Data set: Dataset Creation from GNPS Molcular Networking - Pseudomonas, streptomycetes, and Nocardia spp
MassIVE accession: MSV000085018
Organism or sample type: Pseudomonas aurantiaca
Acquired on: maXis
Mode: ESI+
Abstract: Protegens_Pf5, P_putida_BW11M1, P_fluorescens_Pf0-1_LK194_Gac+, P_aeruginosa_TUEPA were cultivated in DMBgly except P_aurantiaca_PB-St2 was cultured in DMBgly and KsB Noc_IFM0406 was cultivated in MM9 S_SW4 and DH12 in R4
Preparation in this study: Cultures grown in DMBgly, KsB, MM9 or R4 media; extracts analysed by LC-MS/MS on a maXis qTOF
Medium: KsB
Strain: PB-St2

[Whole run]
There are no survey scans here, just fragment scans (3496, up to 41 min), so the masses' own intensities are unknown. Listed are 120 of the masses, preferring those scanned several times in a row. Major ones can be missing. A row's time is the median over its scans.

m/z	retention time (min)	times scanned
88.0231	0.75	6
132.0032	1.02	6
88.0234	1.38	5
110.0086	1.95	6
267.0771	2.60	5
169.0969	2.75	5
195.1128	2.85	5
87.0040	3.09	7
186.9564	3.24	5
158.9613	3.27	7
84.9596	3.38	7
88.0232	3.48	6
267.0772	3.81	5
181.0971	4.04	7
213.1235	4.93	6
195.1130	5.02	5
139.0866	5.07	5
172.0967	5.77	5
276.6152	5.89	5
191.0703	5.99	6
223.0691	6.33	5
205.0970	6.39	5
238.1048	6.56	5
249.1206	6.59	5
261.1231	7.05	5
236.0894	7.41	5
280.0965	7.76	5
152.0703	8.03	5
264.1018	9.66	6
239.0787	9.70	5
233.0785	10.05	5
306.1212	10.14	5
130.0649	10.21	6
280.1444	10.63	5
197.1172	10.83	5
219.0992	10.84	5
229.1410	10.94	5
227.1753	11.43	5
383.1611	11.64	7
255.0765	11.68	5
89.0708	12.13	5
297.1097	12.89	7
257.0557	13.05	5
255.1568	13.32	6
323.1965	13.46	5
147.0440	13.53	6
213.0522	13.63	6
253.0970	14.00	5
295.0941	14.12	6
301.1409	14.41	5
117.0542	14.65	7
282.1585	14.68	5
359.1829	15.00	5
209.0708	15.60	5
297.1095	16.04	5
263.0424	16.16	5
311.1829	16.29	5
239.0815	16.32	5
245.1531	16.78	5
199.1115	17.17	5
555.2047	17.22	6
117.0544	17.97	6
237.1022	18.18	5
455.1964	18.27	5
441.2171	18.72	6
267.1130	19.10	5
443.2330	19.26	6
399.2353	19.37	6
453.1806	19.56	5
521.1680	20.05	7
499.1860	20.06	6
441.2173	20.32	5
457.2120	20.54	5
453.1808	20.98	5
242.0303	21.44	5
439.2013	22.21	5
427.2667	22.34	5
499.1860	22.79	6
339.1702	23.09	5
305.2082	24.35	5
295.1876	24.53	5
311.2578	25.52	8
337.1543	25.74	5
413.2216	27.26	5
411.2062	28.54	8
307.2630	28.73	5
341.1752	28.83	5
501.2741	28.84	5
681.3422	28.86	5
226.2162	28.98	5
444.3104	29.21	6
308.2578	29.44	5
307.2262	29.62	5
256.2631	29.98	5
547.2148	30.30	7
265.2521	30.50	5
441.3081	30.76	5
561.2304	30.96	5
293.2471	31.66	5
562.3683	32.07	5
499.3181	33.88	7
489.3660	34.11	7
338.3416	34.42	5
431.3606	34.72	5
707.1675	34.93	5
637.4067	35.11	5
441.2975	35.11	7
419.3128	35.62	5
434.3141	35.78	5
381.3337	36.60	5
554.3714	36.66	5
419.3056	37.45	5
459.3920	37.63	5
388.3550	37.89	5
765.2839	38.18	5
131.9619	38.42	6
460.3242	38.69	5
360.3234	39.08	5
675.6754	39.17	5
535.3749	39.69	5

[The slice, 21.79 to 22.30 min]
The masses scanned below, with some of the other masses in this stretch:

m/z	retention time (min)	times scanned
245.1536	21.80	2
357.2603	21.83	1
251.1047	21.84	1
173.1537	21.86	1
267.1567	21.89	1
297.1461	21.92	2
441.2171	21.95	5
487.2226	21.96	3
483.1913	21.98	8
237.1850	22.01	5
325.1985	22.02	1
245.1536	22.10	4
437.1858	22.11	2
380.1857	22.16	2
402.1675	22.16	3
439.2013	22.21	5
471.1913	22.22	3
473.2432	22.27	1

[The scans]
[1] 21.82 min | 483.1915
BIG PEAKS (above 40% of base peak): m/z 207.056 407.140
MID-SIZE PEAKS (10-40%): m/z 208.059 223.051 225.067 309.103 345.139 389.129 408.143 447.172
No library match. No formula scored well. Precursor loses 2 H2O to 447.172.

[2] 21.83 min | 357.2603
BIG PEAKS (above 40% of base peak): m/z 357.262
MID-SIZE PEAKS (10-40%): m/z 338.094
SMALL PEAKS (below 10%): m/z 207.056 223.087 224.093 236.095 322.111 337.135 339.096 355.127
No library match. No formula scored well.

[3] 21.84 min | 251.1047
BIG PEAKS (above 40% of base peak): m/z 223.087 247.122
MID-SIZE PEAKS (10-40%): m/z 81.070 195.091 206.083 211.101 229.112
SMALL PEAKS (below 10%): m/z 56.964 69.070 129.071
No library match. No formula scored well. Precursor loses CH3NO to 206.083. Small ions: 129.071 C10H9+, 81.070 C6H9+, 69.070 C5H9+.

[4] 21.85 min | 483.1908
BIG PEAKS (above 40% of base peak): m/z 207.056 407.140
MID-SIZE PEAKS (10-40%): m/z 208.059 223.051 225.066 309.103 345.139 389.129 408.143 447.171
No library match. No formula scored well. Precursor loses 2 H2O to 447.171.

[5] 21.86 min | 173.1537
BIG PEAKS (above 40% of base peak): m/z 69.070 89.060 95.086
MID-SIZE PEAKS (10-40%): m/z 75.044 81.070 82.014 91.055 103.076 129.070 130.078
Ion formula C10H21O2+; adduct and structure open. Confidence 0.99.
Peak formulas, by exact mass: 103.076: C5H11O2+ (C5H10 lost) | 95.086: C7H11+ | 81.070: C6H9+ | 75.044: C3H7O2+ (C7H14 lost) | 69.070: C5H9+

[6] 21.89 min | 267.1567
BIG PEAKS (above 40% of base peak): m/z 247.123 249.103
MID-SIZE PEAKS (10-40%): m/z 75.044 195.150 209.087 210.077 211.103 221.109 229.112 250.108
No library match. No formula scored well. Small ions: 75.044 C3H7O2+.

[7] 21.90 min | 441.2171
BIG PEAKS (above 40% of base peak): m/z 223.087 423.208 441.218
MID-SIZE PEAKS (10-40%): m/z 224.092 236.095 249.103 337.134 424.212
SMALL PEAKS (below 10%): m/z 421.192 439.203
Likely formula C28H28N2O3 ([M+H]+, ion C28H29N2O3+). Confidence 0.76.
Peak formulas, by exact mass: 441.218: precursor | 423.208: C28H27N2O2+ (H2O lost) | 337.134: C23H17N2O+ | 249.103: C16H13N2O+ | 236.095: C15H12N2O+• | 223.087: C14H11N2O+

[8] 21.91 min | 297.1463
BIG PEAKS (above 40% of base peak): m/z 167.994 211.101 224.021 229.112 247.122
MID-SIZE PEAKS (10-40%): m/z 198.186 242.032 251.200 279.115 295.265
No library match. No formula scored well.

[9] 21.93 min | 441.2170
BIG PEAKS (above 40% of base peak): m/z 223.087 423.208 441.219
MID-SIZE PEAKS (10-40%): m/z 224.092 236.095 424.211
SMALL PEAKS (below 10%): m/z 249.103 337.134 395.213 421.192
Likely formula C28H28N2O3 ([M+H]+, ion C28H29N2O3+). Confidence 0.77.
Peak formulas, by exact mass: 441.219: precursor | 423.208: C28H27N2O2+ (H2O lost) | 395.213: C27H27N2O+ (CH2O2 lost) | 337.134: C23H17N2O+ | 249.103: C16H13N2O+ | 236.095: C15H12N2O+• | 223.087: C14H11N2O+

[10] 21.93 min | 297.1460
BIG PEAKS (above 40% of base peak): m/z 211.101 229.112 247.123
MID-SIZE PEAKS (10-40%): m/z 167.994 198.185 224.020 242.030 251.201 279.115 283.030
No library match. No formula scored well.

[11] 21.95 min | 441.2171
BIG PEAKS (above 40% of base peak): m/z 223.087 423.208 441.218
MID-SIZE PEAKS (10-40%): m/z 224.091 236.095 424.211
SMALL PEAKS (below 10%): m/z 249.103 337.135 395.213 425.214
Likely formula C28H28N2O3 ([M+H]+, ion C28H29N2O3+). Confidence 0.77.
Peak formulas, by exact mass: 441.218: precursor | 423.208: C28H27N2O2+ (H2O lost) | 395.213: C27H27N2O+ (CH2O2 lost) | 337.135: C23H17N2O+ | 249.103: C16H13N2O+ | 236.095: C15H12N2O+• | 223.087: C14H11N2O+

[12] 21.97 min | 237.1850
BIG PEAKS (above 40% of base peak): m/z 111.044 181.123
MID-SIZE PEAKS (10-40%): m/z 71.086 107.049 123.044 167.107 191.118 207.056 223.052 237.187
Likely formula C15H24O2 ([M+H]+, ion C15H25O2+). Confidence 0.98.
Peak formulas, by exact mass: 237.187: precursor | 181.123: C11H17O2+ (C4H8 lost) | 167.107: C10H15O2+ (C5H10 lost) | 123.044: C7H7O2+ | 111.044: C6H7O2+ | 107.049: C7H7O+ | 71.086: C5H11+

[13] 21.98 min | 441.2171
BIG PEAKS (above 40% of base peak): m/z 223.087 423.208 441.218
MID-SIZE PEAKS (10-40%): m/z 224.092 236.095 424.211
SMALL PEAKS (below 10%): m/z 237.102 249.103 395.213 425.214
Likely formula C28H28N2O3 ([M+H]+, ion C28H29N2O3+). Confidence 0.77.
Peak formulas, by exact mass: 441.218: precursor | 423.208: C28H27N2O2+ (H2O lost) | 395.213: C27H27N2O+ (CH2O2 lost) | 249.103: C16H13N2O+ | 236.095: C15H12N2O+• | 223.087: C14H11N2O+

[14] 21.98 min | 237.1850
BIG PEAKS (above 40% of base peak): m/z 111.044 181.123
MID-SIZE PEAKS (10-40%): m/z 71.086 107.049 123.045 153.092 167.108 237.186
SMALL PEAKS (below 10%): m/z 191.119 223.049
Likely formula C15H24O2 ([M+H]+, ion C15H25O2+). Confidence 0.98.
Peak formulas, by exact mass: 237.186: precursor | 181.123: C11H17O2+ (C4H8 lost) | 167.108: C10H15O2+ (C5H10 lost) | 153.092: C9H13O2+ (C6H12 lost) | 123.045: C7H7O2+ | 111.044: C6H7O2+ | 107.049: C7H7O+ | 71.086: C5H11+

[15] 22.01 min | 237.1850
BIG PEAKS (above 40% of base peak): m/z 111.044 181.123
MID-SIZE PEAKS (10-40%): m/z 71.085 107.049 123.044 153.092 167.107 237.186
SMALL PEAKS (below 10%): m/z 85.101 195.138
Likely formula C15H24O2 ([M+H]+, ion C15H25O2+). Confidence 0.99.
Peak formulas, by exact mass: 237.186: precursor | 195.138: C12H19O2+ (C3H6 lost) | 181.123: C11H17O2+ (C4H8 lost) | 167.107: C10H15O2+ (C5H10 lost) | 153.092: C9H13O2+ (C6H12 lost) | 123.044: C7H7O2+ | 111.044: C6H7O2+ | 107.049: C7H7O+ | 85.101: C6H13+ | 71.085: C5H11+

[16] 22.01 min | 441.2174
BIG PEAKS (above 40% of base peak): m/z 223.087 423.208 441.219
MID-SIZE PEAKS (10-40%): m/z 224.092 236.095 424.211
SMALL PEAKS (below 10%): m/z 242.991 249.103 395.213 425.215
Likely formula C28H28N2O3 ([M+H]+, ion C28H29N2O3+). Confidence 0.77.
Peak formulas, by exact mass: 441.219: precursor | 423.208: C28H27N2O2+ (H2O lost) | 395.213: C27H27N2O+ (CH2O2 lost) | 249.103: C16H13N2O+ | 236.095: C15H12N2O+• | 223.087: C14H11N2O+

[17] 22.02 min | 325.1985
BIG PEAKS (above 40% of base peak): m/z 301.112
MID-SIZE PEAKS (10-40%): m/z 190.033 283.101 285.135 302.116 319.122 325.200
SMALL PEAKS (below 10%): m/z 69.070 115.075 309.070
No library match. No formula scored well. Small ions: 115.075 C6H11O2+, 69.070 C5H9+.

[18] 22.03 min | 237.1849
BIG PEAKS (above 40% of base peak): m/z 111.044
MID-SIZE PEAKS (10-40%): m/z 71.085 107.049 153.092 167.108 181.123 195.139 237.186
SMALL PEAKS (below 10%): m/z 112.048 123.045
Likely formula C15H24O2 ([M+H]+, ion C15H25O2+). Confidence 0.98.
Peak formulas, by exact mass: 237.186: precursor | 195.139: C12H19O2+ (C3H6 lost) | 181.123: C11H17O2+ (C4H8 lost) | 167.108: C10H15O2+ (C5H10 lost) | 153.092: C9H13O2+ (C6H12 lost) | 123.045: C7H7O2+ | 111.044: C6H7O2+ | 107.049: C7H7O+ | 71.085: C5H11+

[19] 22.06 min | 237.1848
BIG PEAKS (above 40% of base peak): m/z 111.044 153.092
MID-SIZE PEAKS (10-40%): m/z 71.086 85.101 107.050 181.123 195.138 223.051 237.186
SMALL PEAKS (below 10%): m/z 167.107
Likely formula C15H24O2 ([M+H]+, ion C15H25O2+). Confidence 0.98.
Peak formulas, by exact mass: 237.186: precursor | 195.138: C12H19O2+ (C3H6 lost) | 181.123: C11H17O2+ (C4H8 lost) | 167.107: C10H15O2+ (C5H10 lost) | 153.092: C9H13O2+ (C6H12 lost) | 111.044: C6H7O2+ | 107.050: C7H7O+ | 85.101: C6H13+ | 71.086: C5H11+

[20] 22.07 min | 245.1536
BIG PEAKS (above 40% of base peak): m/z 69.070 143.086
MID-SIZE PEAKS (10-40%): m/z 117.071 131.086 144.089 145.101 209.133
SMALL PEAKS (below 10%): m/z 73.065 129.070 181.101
Ion formula C16H21O2+; adduct and structure open. Confidence 1.00.
Peak formulas, by exact mass: 209.133: C16H17+ (2 H2O lost) | 181.101: C14H13+ | 145.101: C11H13+ | 143.086: C11H11+ | 131.086: C10H11+ | 129.070: C10H9+ | 117.071: C9H9+ | 73.065: C4H9O+ | 69.070: C5H9+

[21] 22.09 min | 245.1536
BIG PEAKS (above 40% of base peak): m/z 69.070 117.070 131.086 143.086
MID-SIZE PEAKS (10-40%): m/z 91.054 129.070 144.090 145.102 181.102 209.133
Ion formula C16H21O2+; adduct and structure open. Confidence 1.00.
Peak formulas, by exact mass: 209.133: C16H17+ (2 H2O lost) | 181.102: C14H13+ | 145.102: C11H13+ | 143.086: C11H11+ | 131.086: C10H11+ | 129.070: C10H9+ | 117.070: C9H9+ | 91.054: C7H7+ | 69.070: C5H9+

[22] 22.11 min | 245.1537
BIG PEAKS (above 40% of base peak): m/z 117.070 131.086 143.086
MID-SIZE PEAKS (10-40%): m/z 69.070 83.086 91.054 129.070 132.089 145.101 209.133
Ion formula C16H21O2+; adduct and structure open. Confidence 1.00.
Peak formulas, by exact mass: 209.133: C16H17+ (2 H2O lost) | 145.101: C11H13+ | 143.086: C11H11+ | 131.086: C10H11+ | 129.070: C10H9+ | 117.070: C9H9+ | 91.054: C7H7+ | 83.086: C6H11+ | 69.070: C5H9+

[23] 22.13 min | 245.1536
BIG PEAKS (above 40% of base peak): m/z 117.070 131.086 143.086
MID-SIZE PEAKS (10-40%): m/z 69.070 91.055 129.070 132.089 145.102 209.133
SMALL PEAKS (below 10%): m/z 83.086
Ion formula C16H21O2+; adduct and structure open. Confidence 1.00.
Peak formulas, by exact mass: 209.133: C16H17+ (2 H2O lost) | 145.102: C11H13+ | 143.086: C11H11+ | 131.086: C10H11+ | 129.070: C10H9+ | 117.070: C9H9+ | 91.055: C7H7+ | 83.086: C6H11+ | 69.070: C5H9+

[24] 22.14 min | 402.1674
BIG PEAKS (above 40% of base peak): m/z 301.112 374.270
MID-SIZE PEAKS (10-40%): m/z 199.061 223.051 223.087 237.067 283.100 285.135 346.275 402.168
Tentative composition C23H25NNaO4+. Another ion of the same compound would help confirm this. Some main peaks are unassigned, so the spectrum may be mixed.

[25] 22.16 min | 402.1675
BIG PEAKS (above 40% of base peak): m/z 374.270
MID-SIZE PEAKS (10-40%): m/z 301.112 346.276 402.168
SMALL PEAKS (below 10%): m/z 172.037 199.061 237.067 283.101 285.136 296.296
Tentative composition C23H25NNaO4+. Another ion of the same compound would help confirm this. Some main peaks are unassigned, so the spectrum may be mixed.

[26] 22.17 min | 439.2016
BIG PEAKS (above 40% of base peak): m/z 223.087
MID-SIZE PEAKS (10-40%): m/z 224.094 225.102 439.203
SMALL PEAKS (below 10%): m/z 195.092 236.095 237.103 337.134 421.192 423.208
Tentative composition C28H27N2O3+. Confidence 0.68.
Peak formulas, by exact mass: 439.203: precursor | 421.192: C28H25N2O2+ (H2O lost) | 337.134: C23H17N2O+ | 225.102: C14H13N2O+ | 223.087: C14H11N2O+

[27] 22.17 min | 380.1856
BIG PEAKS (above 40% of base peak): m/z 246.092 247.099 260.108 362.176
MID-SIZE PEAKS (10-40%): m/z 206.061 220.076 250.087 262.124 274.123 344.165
Likely formula C23H25NO4 ([M+H]+, ion C23H26NO4+). Confidence 0.85.
Peak formulas, by exact mass: 362.176: C23H24NO3+ (H2O lost) | 344.165: C23H22NO2+ (2 H2O lost) | 274.123: C19H16NO+ | 262.124: C18H16NO+ | 260.108: C18H14NO+ | 250.087: C16H12NO2+ | 247.099: C17H13NO+• | 246.092: C17H12NO+ | 220.076: C15H10NO+ | 206.061: C14H8NO+

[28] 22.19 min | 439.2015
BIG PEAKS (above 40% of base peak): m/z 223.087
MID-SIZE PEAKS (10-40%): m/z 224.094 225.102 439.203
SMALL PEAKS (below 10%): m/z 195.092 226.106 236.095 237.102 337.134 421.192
Tentative composition C28H27N2O3+. Confidence 0.68.
Peak formulas, by exact mass: 439.203: precursor | 421.192: C28H25N2O2+ (H2O lost) | 337.134: C23H17N2O+ | 225.102: C14H13N2O+ | 223.087: C14H11N2O+

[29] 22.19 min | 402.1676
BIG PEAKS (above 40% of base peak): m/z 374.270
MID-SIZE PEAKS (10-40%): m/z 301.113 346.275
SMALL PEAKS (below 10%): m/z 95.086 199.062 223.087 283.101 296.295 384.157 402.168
Comes out with scan 27, and the two masses fit one molecule, C23H25NO4, as [M+H]+ there and [M+Na]+ here. So this ion is probably C23H25NNaO4+.

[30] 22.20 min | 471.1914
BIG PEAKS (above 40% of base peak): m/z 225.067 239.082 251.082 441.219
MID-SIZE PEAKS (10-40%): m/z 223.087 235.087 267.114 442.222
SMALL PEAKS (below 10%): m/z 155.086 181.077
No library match. No formula scored well. Small ions: 155.086 C12H11+.

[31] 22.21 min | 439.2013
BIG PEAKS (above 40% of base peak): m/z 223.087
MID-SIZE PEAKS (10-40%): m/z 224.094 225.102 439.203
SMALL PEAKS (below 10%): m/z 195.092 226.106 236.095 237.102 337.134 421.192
Tentative composition C28H27N2O3+. Confidence 0.68.
Peak formulas, by exact mass: 439.203: precursor | 421.192: C28H25N2O2+ (H2O lost) | 337.134: C23H17N2O+ | 225.102: C14H13N2O+ | 223.087: C14H11N2O+

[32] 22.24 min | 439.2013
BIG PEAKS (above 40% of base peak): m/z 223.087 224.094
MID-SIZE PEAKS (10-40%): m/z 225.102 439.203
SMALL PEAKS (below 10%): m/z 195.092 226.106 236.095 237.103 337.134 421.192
Tentative composition C28H27N2O3+. Confidence 0.68.
Peak formulas, by exact mass: 439.203: precursor | 421.192: C28H25N2O2+ (H2O lost) | 337.134: C23H17N2O+ | 225.102: C14H13N2O+ | 223.087: C14H11N2O+

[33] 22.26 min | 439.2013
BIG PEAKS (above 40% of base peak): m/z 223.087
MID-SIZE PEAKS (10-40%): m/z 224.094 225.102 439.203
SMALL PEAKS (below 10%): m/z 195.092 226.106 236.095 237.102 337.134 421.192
Tentative composition C28H27N2O3+. Confidence 0.68.
Peak formulas, by exact mass: 439.203: precursor | 421.192: C28H25N2O2+ (H2O lost) | 337.134: C23H17N2O+ | 225.102: C14H13N2O+ | 223.087: C14H11N2O+

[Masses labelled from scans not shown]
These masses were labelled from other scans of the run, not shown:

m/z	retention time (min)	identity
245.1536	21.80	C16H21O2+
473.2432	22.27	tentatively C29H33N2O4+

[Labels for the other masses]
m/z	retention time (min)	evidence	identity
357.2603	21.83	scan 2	unknown
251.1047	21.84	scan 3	unknown
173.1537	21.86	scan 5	C10H21O2+
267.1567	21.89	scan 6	unknown
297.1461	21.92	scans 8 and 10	unknown
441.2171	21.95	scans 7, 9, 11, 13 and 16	probably C28H28N2O3 [M+H]+
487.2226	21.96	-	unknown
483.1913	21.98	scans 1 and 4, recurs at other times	unknown (perhaps background, or a peak's tail)
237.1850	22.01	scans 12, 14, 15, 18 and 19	probably C15H24O2 [M+H]+
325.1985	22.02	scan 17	unknown
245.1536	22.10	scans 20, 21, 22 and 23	C16H21O2+
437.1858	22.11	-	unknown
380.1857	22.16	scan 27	probably C23H25NO4 [M+H]+
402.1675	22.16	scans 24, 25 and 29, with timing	probably [M+Na]+ of the molecule that gives 380.1857 (C23H25NO4)
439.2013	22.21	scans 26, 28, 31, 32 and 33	tentatively C28H27N2O3+
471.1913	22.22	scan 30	unknown

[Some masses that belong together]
- At 22.16 min, 2 masses probably come from one molecule, C23H25NO4: 380.1857 [M+H]+ and 402.1675 [M+Na]+.